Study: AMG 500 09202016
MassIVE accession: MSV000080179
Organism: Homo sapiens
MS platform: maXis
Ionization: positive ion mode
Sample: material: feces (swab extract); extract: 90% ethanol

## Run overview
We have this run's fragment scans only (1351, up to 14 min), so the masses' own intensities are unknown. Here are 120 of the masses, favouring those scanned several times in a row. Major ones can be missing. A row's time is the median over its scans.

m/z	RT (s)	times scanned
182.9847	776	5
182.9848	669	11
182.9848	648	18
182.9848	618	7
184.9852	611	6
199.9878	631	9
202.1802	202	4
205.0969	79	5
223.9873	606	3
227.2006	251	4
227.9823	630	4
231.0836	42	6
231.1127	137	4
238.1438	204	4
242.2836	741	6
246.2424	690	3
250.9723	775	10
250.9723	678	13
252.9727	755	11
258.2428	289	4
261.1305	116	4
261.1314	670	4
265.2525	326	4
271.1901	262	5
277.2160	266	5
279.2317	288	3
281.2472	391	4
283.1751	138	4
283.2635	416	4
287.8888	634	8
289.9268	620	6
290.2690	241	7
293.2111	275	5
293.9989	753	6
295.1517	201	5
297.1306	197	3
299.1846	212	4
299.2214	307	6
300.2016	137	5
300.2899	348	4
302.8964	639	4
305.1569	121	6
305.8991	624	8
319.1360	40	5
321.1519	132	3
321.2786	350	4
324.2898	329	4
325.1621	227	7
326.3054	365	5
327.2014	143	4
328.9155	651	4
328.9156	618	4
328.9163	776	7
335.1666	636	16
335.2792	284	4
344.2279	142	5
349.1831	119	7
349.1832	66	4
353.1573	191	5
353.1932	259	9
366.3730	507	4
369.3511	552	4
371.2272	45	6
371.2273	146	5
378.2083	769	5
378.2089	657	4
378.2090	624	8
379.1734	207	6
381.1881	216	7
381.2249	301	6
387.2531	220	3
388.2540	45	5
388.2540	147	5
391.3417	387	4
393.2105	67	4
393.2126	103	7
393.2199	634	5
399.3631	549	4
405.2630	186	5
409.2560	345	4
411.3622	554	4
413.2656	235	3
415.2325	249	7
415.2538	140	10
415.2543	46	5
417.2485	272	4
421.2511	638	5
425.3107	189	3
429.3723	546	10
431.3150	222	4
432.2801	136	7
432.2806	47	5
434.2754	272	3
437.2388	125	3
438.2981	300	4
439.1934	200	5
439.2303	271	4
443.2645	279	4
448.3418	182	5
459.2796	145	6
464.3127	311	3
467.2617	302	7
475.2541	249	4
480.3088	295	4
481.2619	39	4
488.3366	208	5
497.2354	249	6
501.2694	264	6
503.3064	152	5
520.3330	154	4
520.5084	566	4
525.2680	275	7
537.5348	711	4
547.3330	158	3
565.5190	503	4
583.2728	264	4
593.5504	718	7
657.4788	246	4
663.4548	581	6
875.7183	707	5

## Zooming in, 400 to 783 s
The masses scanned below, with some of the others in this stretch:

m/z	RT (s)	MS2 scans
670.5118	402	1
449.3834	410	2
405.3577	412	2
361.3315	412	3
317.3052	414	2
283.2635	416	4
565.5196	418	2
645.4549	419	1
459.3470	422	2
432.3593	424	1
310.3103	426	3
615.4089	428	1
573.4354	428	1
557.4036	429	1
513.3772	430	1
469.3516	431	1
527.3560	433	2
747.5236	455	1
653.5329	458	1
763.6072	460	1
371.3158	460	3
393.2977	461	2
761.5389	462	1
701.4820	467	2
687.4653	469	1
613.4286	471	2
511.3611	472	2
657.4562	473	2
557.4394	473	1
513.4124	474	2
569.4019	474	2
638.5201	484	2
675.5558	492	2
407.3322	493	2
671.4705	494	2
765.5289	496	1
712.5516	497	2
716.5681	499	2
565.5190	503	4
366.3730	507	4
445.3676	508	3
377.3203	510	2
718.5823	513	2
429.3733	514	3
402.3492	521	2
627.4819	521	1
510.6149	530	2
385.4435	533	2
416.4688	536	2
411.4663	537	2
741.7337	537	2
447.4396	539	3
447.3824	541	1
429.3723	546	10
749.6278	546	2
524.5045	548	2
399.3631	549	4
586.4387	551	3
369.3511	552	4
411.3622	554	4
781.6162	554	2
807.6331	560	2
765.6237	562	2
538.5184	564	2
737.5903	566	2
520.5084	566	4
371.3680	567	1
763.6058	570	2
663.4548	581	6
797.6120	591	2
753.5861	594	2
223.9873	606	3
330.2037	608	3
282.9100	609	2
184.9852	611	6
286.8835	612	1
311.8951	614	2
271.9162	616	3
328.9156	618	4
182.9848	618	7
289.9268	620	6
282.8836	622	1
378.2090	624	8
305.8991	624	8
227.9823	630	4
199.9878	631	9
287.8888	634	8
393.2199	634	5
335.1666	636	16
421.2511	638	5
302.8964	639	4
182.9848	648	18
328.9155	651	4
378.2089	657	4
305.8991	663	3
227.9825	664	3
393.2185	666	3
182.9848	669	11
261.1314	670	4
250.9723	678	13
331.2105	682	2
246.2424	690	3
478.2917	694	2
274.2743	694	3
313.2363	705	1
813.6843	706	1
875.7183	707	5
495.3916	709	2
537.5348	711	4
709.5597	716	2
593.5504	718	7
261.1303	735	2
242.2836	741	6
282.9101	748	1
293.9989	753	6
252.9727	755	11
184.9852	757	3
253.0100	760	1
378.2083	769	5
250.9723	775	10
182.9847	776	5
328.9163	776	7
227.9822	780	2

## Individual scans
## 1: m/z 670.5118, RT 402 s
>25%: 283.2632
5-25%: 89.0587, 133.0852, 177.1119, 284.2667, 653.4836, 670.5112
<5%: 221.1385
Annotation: [M+NH4]+ of C34H68O11; a weak lead is CCCCCCCCCCCCCCCC(=O)OCCOCCOCCOCCOCCOCCOCCOCCOCCO or something close to it. Estimated probability 0.52.
Peak assignments:
  89.0587: C4H9O2+
  133.0852: C6H13O3+
  177.1119: C8H17O4+
  283.2632: C18H35O2+
  670.5112: precursor
Structure candidates for C34H68O11 [M+NH4]+, most likely first:
  41% CCCCCCCCCCCCCCCC(=O)OCCOCCOCCOCCOCCOCCOCCOCCOCCO
  59% none of these

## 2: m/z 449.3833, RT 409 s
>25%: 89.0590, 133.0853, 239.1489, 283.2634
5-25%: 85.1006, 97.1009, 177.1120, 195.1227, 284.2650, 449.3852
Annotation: Ion formula C25H53O6+; adduct and structure open. Estimated probability 0.93. Likely class: Organooxygen compounds.
Peak assignments:
  85.1006: C6H13+
  97.1009: C7H13+
  195.1227: C8H19O5+
  239.1489: C10H23O6+
  449.3852: precursor

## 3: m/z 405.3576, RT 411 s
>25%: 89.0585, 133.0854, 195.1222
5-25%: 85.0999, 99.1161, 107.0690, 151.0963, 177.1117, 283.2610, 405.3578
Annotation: [M+H]+ of C23H48O5; a weak lead is 2-[2-[2-(2-pentadecoxyethoxy)ethoxy]ethoxy]ethanol, CCCCCCCCCCCCCCCOCCOCCOCCOCCO or something close to it. Estimated probability 0.68. Likely class: Organooxygen compounds.
Peak assignments:
  99.1161: C7H15+
  107.0690: C4H11O3+
  151.0963: C6H15O4+
  195.1222: C8H19O5+
  405.3578: precursor

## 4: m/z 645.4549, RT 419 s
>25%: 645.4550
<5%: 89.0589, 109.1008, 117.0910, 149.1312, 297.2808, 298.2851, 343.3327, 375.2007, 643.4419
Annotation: Ion formula probably C33H66NaO10+. This ion alone may not settle the call.

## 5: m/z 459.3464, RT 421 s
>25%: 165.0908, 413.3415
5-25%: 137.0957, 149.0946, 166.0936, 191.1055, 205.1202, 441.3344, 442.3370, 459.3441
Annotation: C29H47O4+; most likely C29H46O4 as [M+H]+. No structure assigned. Estimated probability 0.87.
Peak assignments:
  137.0957: C9H13O+
  149.0946: C10H13O+
  165.0908: C10H13O2+
  191.1055: C12H15O2+
  441.3344: C29H45O3+
  459.3441: precursor

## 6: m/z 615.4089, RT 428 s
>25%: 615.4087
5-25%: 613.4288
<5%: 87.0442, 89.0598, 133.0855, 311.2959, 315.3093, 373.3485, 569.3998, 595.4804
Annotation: Fragments with one fitting formula: 133.0855 C6H13O3+, 89.0598 C4H9O2+, 87.0442 C4H7O2+. No formula scored well. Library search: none.

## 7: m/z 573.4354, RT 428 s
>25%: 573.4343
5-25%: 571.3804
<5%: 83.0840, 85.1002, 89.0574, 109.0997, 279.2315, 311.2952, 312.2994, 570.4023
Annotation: Ion formula probably C32H61O8+. This ion alone may not settle the call.

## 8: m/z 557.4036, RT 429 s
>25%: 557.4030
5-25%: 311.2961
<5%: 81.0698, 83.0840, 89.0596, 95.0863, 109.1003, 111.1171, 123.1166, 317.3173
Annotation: Fragments with one fitting formula: 123.1166 C9H15+, 109.1003 C8H13+, 89.0596 C4H9O2+, 81.0698 C6H9+. No formula scored well. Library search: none.

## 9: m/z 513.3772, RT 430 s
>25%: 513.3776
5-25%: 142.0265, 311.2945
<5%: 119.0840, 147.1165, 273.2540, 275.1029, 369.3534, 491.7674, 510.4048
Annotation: Fragments with one fitting formula: 147.1165 C11H15+. No formula scored well. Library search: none.

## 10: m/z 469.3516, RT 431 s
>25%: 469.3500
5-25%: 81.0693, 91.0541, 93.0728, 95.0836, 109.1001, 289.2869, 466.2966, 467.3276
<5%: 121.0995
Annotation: Ion formula probably C27H49O6+.

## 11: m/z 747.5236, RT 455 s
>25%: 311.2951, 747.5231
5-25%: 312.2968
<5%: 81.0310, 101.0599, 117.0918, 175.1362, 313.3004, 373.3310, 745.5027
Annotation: Ion formula probably C38H76NaO12+.

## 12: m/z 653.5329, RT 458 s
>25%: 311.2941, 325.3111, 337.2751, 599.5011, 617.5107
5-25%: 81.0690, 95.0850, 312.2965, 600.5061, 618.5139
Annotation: Mass differences fit 2 H2O to 617.5107. Fragments with one fitting formula: 95.0850 C7H11+. No formula scored well. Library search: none.

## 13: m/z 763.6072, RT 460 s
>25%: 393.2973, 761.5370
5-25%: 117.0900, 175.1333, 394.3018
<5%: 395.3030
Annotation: Ion formula probably C44H84NaO8+. A better scan would help confirm this. Estimated probability 0.69.
Peak assignments:
  117.0900: C6H13O2+

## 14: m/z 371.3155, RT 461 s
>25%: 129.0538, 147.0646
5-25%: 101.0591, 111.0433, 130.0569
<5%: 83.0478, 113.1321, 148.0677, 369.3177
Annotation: Di(2-ethylhexyl) adipate, C22H42O4, [M+H]+, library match (level 2). SMILES CCCCC(CC)COC(=O)CCCCC(=O)OCC(CC)CCCC.
Peak assignments:
  101.0591: C5H9O2+
  111.0433: C6H7O2+
  129.0538: C6H9O3+
  147.0646: C6H11O4+

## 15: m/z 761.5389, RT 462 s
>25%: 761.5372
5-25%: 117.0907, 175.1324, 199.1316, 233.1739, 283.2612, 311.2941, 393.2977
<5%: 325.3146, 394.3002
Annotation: Fragments with one fitting formula: 117.0907 C6H13O2+. No formula scored well. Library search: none.

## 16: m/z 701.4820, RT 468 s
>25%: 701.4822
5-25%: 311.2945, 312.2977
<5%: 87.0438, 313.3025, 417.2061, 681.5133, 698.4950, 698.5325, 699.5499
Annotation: Ion formula probably C36H70NaO11+.

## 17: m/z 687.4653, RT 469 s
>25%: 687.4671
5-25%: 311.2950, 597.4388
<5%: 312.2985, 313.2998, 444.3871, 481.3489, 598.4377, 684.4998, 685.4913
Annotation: No formula scored well. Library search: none.

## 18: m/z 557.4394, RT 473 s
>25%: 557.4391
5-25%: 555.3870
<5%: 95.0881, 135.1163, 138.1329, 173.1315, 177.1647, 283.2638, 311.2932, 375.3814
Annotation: Ion formula probably C30H62NaO7+. This ion alone may not settle the call.

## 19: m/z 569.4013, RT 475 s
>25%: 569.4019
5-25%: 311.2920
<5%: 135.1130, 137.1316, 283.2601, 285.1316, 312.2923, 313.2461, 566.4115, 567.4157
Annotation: Ion formula probably C30H58NaO8+. This ion alone may not settle the call.

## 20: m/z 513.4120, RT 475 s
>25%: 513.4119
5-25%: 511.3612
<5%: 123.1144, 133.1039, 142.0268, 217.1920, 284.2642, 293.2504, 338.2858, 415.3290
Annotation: Ion formula C28H58NaO6+; adduct and structure open. This ion alone may not settle the call.

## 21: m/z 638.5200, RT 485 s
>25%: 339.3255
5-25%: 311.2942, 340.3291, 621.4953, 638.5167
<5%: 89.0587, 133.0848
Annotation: C34H72NO9+; most likely C34H68O9 as [M+NH4]+. No structure assigned. Estimated probability 0.95.
Peak assignments:
  311.2942: C20H39O2+
  339.3255: C22H43O2+
  638.5167: precursor
Structure candidates for C34H68O9 [M+NH4]+, most likely first:
  18% CCCCCCCCCCCCCCCCCCCC(=O)OCCOCCOCCOCCOCCOCCOCCO (in silico)
  7% CCCCCCCCC=CCCCCCCCCOCCOCCOCCOCCOCCOCCOCCOCCO
  75% none of these

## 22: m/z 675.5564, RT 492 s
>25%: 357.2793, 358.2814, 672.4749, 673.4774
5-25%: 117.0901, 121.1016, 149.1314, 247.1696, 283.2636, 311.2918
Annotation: Ion formula probably C42H75O6+.

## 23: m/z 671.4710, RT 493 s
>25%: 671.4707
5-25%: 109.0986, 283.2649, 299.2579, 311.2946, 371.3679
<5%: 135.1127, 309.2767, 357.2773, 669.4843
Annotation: Fragments with one fitting formula: 135.1127 C5H15N2O2+. No formula scored well. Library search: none.

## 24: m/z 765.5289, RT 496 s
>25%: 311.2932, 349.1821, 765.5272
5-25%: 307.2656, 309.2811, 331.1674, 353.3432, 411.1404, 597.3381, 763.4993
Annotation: No formula scored well. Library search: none.

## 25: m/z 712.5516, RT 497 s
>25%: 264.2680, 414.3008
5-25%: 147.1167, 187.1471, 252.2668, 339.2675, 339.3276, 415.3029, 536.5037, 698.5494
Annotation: C44H74NO6+; most likely C44H73NO6 as [M+H]+. No structure assigned.

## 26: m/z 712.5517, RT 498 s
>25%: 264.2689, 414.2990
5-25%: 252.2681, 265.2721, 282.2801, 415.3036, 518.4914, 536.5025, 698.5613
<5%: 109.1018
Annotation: Ion formula probably C44H74NO6+.

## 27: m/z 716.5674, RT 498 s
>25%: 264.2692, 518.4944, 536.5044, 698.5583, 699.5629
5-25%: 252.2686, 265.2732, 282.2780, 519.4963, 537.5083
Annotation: Ion formula C40H78NO9+; adduct and structure open. A better scan would help confirm this.

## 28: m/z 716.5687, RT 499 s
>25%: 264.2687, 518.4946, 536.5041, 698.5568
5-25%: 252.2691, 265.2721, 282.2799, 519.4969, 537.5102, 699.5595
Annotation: Ion formula C40H78NO9+; adduct and structure open.

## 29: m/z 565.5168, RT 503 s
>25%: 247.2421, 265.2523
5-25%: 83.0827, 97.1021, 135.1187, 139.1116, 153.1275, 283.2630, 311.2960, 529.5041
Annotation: Ion formula C36H69O4+; adduct and structure open. A better scan would help confirm this. Estimated probability 0.98.
Peak assignments:
  139.1116: C9H15O+
  153.1275: C10H17O+
  247.2421: C18H31+
  265.2523: C18H33O+
  283.2630: C18H35O2+

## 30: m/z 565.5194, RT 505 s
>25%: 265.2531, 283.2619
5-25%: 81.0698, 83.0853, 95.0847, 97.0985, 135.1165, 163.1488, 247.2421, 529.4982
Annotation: Ion formula C36H69O4+; adduct and structure open.

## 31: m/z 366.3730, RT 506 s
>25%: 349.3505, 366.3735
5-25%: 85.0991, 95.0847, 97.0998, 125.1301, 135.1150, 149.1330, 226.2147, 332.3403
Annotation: Ion formula C24H48NO+; adduct and structure open.

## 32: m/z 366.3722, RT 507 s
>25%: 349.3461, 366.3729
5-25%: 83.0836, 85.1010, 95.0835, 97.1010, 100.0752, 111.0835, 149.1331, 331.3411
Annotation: Probably FA 24:1 amide, C24H47NO, as [M+H]+.

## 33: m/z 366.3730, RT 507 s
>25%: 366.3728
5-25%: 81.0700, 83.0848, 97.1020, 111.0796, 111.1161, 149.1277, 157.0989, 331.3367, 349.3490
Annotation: Ion formula probably C24H48NO+.

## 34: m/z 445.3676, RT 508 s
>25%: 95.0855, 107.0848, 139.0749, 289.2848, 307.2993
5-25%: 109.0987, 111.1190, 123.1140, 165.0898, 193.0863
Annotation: Candidate ion formulas, none certain: C29H49O3+, score 0.92. Under C29H49O3+: assigned ions: 307.2993 C21H39O+, 165.0898 C10H13O2+, 139.0749 C8H11O2+, 107.0848 C8H11+, 95.0855 C7H11+. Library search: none.

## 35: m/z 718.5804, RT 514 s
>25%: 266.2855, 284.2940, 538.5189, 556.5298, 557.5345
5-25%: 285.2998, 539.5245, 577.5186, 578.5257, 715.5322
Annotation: A weak lead: HexCer 34:0;O3, C40H79NO9, [M+H]+. Estimated probability 0.55.
Peak assignments:
  284.2940: C18H38NO+
  538.5189: C34H68NO3+
  556.5298: C34H70NO4+
  577.5186: C37H69O4+

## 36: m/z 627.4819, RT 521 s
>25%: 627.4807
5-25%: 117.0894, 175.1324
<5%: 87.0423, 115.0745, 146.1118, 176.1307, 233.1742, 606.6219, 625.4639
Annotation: Fragments with one fitting formula: 115.0745 C6H11O2+. No formula scored well. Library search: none.

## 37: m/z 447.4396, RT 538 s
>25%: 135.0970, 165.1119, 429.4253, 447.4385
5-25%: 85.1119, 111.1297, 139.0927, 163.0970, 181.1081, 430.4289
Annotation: Fragments with one fitting formula: 165.1119 C7H17O4+, 163.0970 C8H11N4+. No formula scored well. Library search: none.

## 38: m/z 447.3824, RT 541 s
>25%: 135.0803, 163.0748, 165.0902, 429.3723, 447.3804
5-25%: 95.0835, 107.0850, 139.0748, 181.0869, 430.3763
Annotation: Ion formula C29H51O3+; adduct and structure open. Estimated probability 1.00.
Peak assignments:
  107.0850: C8H11+
  135.0803: C9H11O+
  139.0748: C8H11O2+
  163.0748: C10H11O2+
  165.0902: C10H13O2+
  429.3723: C29H49O2+
  447.3804: precursor

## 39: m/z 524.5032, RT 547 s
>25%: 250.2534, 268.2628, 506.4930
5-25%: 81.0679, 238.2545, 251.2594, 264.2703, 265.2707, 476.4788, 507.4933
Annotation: Ion formula C33H66NO3+; adduct and structure open. A better scan would help confirm this.

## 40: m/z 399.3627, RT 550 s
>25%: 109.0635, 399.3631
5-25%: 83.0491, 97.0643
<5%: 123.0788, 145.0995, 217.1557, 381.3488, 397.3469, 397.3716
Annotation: C28H47O+; most likely C28H46O as [M+H]+. No structure assigned. Estimated probability 0.79.
Peak assignments:
  83.0491: C5H7O+
  97.0643: C6H9O+
  109.0635: C7H9O+
  399.3631: precursor
Structure candidates for C28H46O [M+H]+, most likely first:
  21% CCC(C)CCCC(C)C1CCC2C3CCC4=CC(=O)CCC4(C)C3CCC12C
  16% campest-4-en-3-one, CC(C)C(C)CCC(C)C1CCC2C3CCC4=CC(=O)CCC4(C)C3CCC12C
  6% CC(C)CCCC(C)C1CCC2C3C(C)CC4=CC(=O)CCC4(C)C3CCC12C
  6% CCC(CCCC1CCC2C3CCC4=CC(=O)CCC4(C)C3CCC12C)C(C)C
  6% CCC(CCCC(C)C)C1CCC2C3CCC4=CC(=O)CCC4(C)C3CCC12C
  45% none of these

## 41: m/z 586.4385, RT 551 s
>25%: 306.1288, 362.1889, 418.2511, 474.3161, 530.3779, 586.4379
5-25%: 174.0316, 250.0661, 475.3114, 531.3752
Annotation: Ion formula probably C36H61NO3P+. A better scan would help confirm this.

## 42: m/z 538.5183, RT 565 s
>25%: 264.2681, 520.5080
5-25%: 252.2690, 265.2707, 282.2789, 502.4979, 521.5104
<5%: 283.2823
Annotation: ceramide; Cer 18:1;O2/16:0; C34H67NO3; [M+H]+.
Peak assignments:
  264.2681: C18H34N+
  282.2789: C18H36NO+
  502.4979: C34H64NO+
  520.5080: C34H66NO2+

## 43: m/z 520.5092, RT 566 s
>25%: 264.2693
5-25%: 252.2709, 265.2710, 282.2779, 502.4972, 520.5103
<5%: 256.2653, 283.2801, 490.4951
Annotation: Appears at about the same time as scan 42, and the two masses fit one molecule, C34H67NO3, as [M+H]+ there and [M+H-H2O]+ here. The ion is then C34H66NO2+.

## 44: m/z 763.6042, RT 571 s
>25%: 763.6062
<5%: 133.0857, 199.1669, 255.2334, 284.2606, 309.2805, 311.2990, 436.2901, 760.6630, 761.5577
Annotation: Ion formula probably C44H84NaO8+. This ion alone may not settle the call.

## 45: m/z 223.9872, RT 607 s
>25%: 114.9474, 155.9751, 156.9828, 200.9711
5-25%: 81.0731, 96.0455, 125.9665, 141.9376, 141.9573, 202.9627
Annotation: Likely inorganic or metal-containing ion. Estimated probability 0.65.

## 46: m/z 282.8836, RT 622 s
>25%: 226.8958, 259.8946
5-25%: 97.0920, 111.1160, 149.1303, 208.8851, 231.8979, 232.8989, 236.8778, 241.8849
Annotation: Likely inorganic or metal-containing ion. Estimated probability 0.65.

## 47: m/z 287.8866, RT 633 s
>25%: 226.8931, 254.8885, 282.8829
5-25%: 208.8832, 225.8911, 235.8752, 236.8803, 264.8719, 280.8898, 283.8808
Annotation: Likely inorganic or metal-containing ion. Estimated probability 0.80.

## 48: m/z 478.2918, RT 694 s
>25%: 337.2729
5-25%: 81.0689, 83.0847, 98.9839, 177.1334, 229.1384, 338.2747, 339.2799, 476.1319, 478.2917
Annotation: Level 3: LPE 18:2 | C23H44NO7P | [M+H]+.
Peak assignments:
  81.0689: C6H9+
  83.0847: C6H11+
  98.9839: H4O4P+
  337.2729: C21H37O3+
  478.2917: precursor

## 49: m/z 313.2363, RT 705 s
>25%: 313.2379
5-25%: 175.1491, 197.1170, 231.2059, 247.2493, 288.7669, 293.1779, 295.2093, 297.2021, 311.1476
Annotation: Ion formula probably C18H33O4+. A better scan would help confirm this.

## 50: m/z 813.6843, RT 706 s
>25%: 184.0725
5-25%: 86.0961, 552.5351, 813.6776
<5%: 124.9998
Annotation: SM 42:2;O2, C47H93N2O6P, [M+H]+; sphingomyelin by its class-specific fragments.
Peak assignments:
  86.0961: C5H12N+
  184.0725: C5H15NO4P+
  552.5351: C35H70NO3+
  813.6776: precursor

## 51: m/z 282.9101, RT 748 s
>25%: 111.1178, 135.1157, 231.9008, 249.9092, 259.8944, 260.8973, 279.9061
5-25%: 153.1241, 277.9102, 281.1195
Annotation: No formula scored well. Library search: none.

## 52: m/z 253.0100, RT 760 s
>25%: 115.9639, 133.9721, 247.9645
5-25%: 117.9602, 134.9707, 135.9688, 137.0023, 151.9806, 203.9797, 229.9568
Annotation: Likely inorganic or metal-containing ion. Estimated probability 0.65.

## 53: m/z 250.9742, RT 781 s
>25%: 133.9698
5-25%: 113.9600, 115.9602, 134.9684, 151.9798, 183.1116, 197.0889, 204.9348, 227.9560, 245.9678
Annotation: Likely inorganic or metal-containing ion. Estimated probability 0.80.

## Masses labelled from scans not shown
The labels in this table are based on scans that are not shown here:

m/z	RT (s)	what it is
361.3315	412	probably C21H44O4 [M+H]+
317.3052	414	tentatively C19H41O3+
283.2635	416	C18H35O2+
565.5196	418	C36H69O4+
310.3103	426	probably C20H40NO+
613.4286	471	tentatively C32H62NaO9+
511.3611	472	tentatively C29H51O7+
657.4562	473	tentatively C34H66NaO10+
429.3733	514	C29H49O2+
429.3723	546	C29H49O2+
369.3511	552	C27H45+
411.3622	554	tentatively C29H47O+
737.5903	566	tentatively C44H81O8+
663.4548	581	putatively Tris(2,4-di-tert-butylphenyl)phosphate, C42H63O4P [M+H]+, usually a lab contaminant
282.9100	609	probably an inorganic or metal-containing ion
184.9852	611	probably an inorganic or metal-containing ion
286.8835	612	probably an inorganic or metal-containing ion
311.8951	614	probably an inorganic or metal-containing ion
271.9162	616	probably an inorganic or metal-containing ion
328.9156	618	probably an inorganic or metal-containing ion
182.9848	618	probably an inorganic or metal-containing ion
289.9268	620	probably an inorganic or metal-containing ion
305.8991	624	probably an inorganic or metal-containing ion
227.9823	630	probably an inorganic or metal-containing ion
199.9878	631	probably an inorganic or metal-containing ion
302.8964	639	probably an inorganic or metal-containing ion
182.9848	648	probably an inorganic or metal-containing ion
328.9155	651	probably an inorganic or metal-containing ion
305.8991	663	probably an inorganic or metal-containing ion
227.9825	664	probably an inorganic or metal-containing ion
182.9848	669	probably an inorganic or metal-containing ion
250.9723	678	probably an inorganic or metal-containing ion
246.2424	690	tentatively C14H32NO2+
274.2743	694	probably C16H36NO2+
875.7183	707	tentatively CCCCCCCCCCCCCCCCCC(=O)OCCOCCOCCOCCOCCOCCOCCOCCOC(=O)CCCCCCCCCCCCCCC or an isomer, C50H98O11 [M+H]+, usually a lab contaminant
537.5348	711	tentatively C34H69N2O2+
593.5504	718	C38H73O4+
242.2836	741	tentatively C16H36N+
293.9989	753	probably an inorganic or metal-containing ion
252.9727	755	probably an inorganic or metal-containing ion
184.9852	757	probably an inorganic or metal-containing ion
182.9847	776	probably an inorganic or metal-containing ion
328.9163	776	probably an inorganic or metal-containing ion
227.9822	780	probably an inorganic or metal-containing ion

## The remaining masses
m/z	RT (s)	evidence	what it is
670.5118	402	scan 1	tentatively CCCCCCCCCCCCCCCC(=O)OCCOCCOCCOCCOCCOCCOCCOCCOCCO or an isomer, C34H68O11 [M+NH4]+, usually a lab contaminant
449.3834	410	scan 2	C25H53O6+
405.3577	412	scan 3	tentatively 2-[2-[2-(2-pentadecoxyethoxy)ethoxy]ethoxy]ethanol or an isomer, C23H48O5 [M+H]+, usually a lab contaminant
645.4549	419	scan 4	tentatively C33H66NaO10+
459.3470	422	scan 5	probably C29H46O4 [M+H]+
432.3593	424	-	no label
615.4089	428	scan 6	no label
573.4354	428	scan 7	tentatively C32H61O8+, in a PEG-type series, so probably a contaminant
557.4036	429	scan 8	no label
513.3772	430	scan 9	no label
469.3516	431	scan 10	tentatively C27H49O6+
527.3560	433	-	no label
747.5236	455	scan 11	tentatively C38H76NaO12+
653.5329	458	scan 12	no label
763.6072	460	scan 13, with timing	probably [2M+Na]+ of the molecule that gives 371.3158 (putatively Di(2-ethylhexyl) adipate), usually a lab contaminant
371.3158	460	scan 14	putatively Di(2-ethylhexyl) adipate, C22H42O4 [M+H]+, usually a lab contaminant
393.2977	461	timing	probably [M+Na]+ of the molecule that gives 371.3158 (putatively Di(2-ethylhexyl) adipate), usually a lab contaminant
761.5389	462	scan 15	no label
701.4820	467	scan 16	tentatively C36H70NaO11+
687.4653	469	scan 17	no label
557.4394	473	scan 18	tentatively C30H62NaO7+
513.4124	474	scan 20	probably C28H58NaO6+
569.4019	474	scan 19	tentatively C30H58NaO8+
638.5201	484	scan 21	probably C34H68O9 [M+NH4]+
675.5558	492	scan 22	tentatively C42H75O6+
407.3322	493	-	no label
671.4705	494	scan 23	no label
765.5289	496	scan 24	no label
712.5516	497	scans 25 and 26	probably C44H73NO6 [M+H]+
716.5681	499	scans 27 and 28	probably C40H78NO9+
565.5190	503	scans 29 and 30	probably C36H69O4+
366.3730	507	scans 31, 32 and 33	likely FA 24:1 amide, C24H47NO [M+H]+, usually a lab contaminant
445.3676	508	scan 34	no label
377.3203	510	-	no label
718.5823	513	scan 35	tentatively HexCer 34:0;O3, C40H79NO9 [M+H]+
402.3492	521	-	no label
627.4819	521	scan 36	no label
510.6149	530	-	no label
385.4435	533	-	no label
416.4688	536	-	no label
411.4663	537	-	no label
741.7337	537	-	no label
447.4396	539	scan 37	no label
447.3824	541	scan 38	C29H51O3+
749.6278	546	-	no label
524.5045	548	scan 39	probably C33H66NO3+
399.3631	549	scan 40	probably C28H46O [M+H]+
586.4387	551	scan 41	tentatively C36H61NO3P+
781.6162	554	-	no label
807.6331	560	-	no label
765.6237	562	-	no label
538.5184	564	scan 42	Cer 18:1;O2/16:0, C34H67NO3 [M+H]+
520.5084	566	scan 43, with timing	probably [M+H-H2O]+ of the molecule that gives 538.5184 (Cer 18:1;O2/16:0)
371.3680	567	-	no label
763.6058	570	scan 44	tentatively C44H84NaO8+
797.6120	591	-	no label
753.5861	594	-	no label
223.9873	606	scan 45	probably an inorganic or metal-containing ion
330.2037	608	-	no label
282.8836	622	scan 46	probably an inorganic or metal-containing ion
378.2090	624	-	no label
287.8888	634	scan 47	probably an inorganic or metal-containing ion
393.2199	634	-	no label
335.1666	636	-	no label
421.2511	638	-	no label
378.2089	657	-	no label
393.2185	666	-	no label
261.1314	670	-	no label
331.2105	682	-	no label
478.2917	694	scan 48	LPE 18:2, C23H44NO7P [M+H]+
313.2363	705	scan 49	tentatively C18H33O4+
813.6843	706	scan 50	SM 42:2;O2, C47H93N2O6P [M+H]+
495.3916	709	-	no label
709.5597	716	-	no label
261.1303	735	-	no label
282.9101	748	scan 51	no label
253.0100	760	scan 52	probably an inorganic or metal-containing ion
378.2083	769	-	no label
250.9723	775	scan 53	probably an inorganic or metal-containing ion

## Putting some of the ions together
- At 460 s, 3 masses probably come from one molecule, putatively Di(2-ethylhexyl) adipate (C22H42O4), usually a lab contaminant: 371.3158 [M+H]+, 393.2977 [M+Na]+ and 763.6072 [2M+Na]+.
- At 564 s, 2 masses probably come from one molecule, Cer 18:1;O2/16:0 (C34H67NO3): 538.5184 [M+H]+ and 520.5084 [M+H-H2O]+.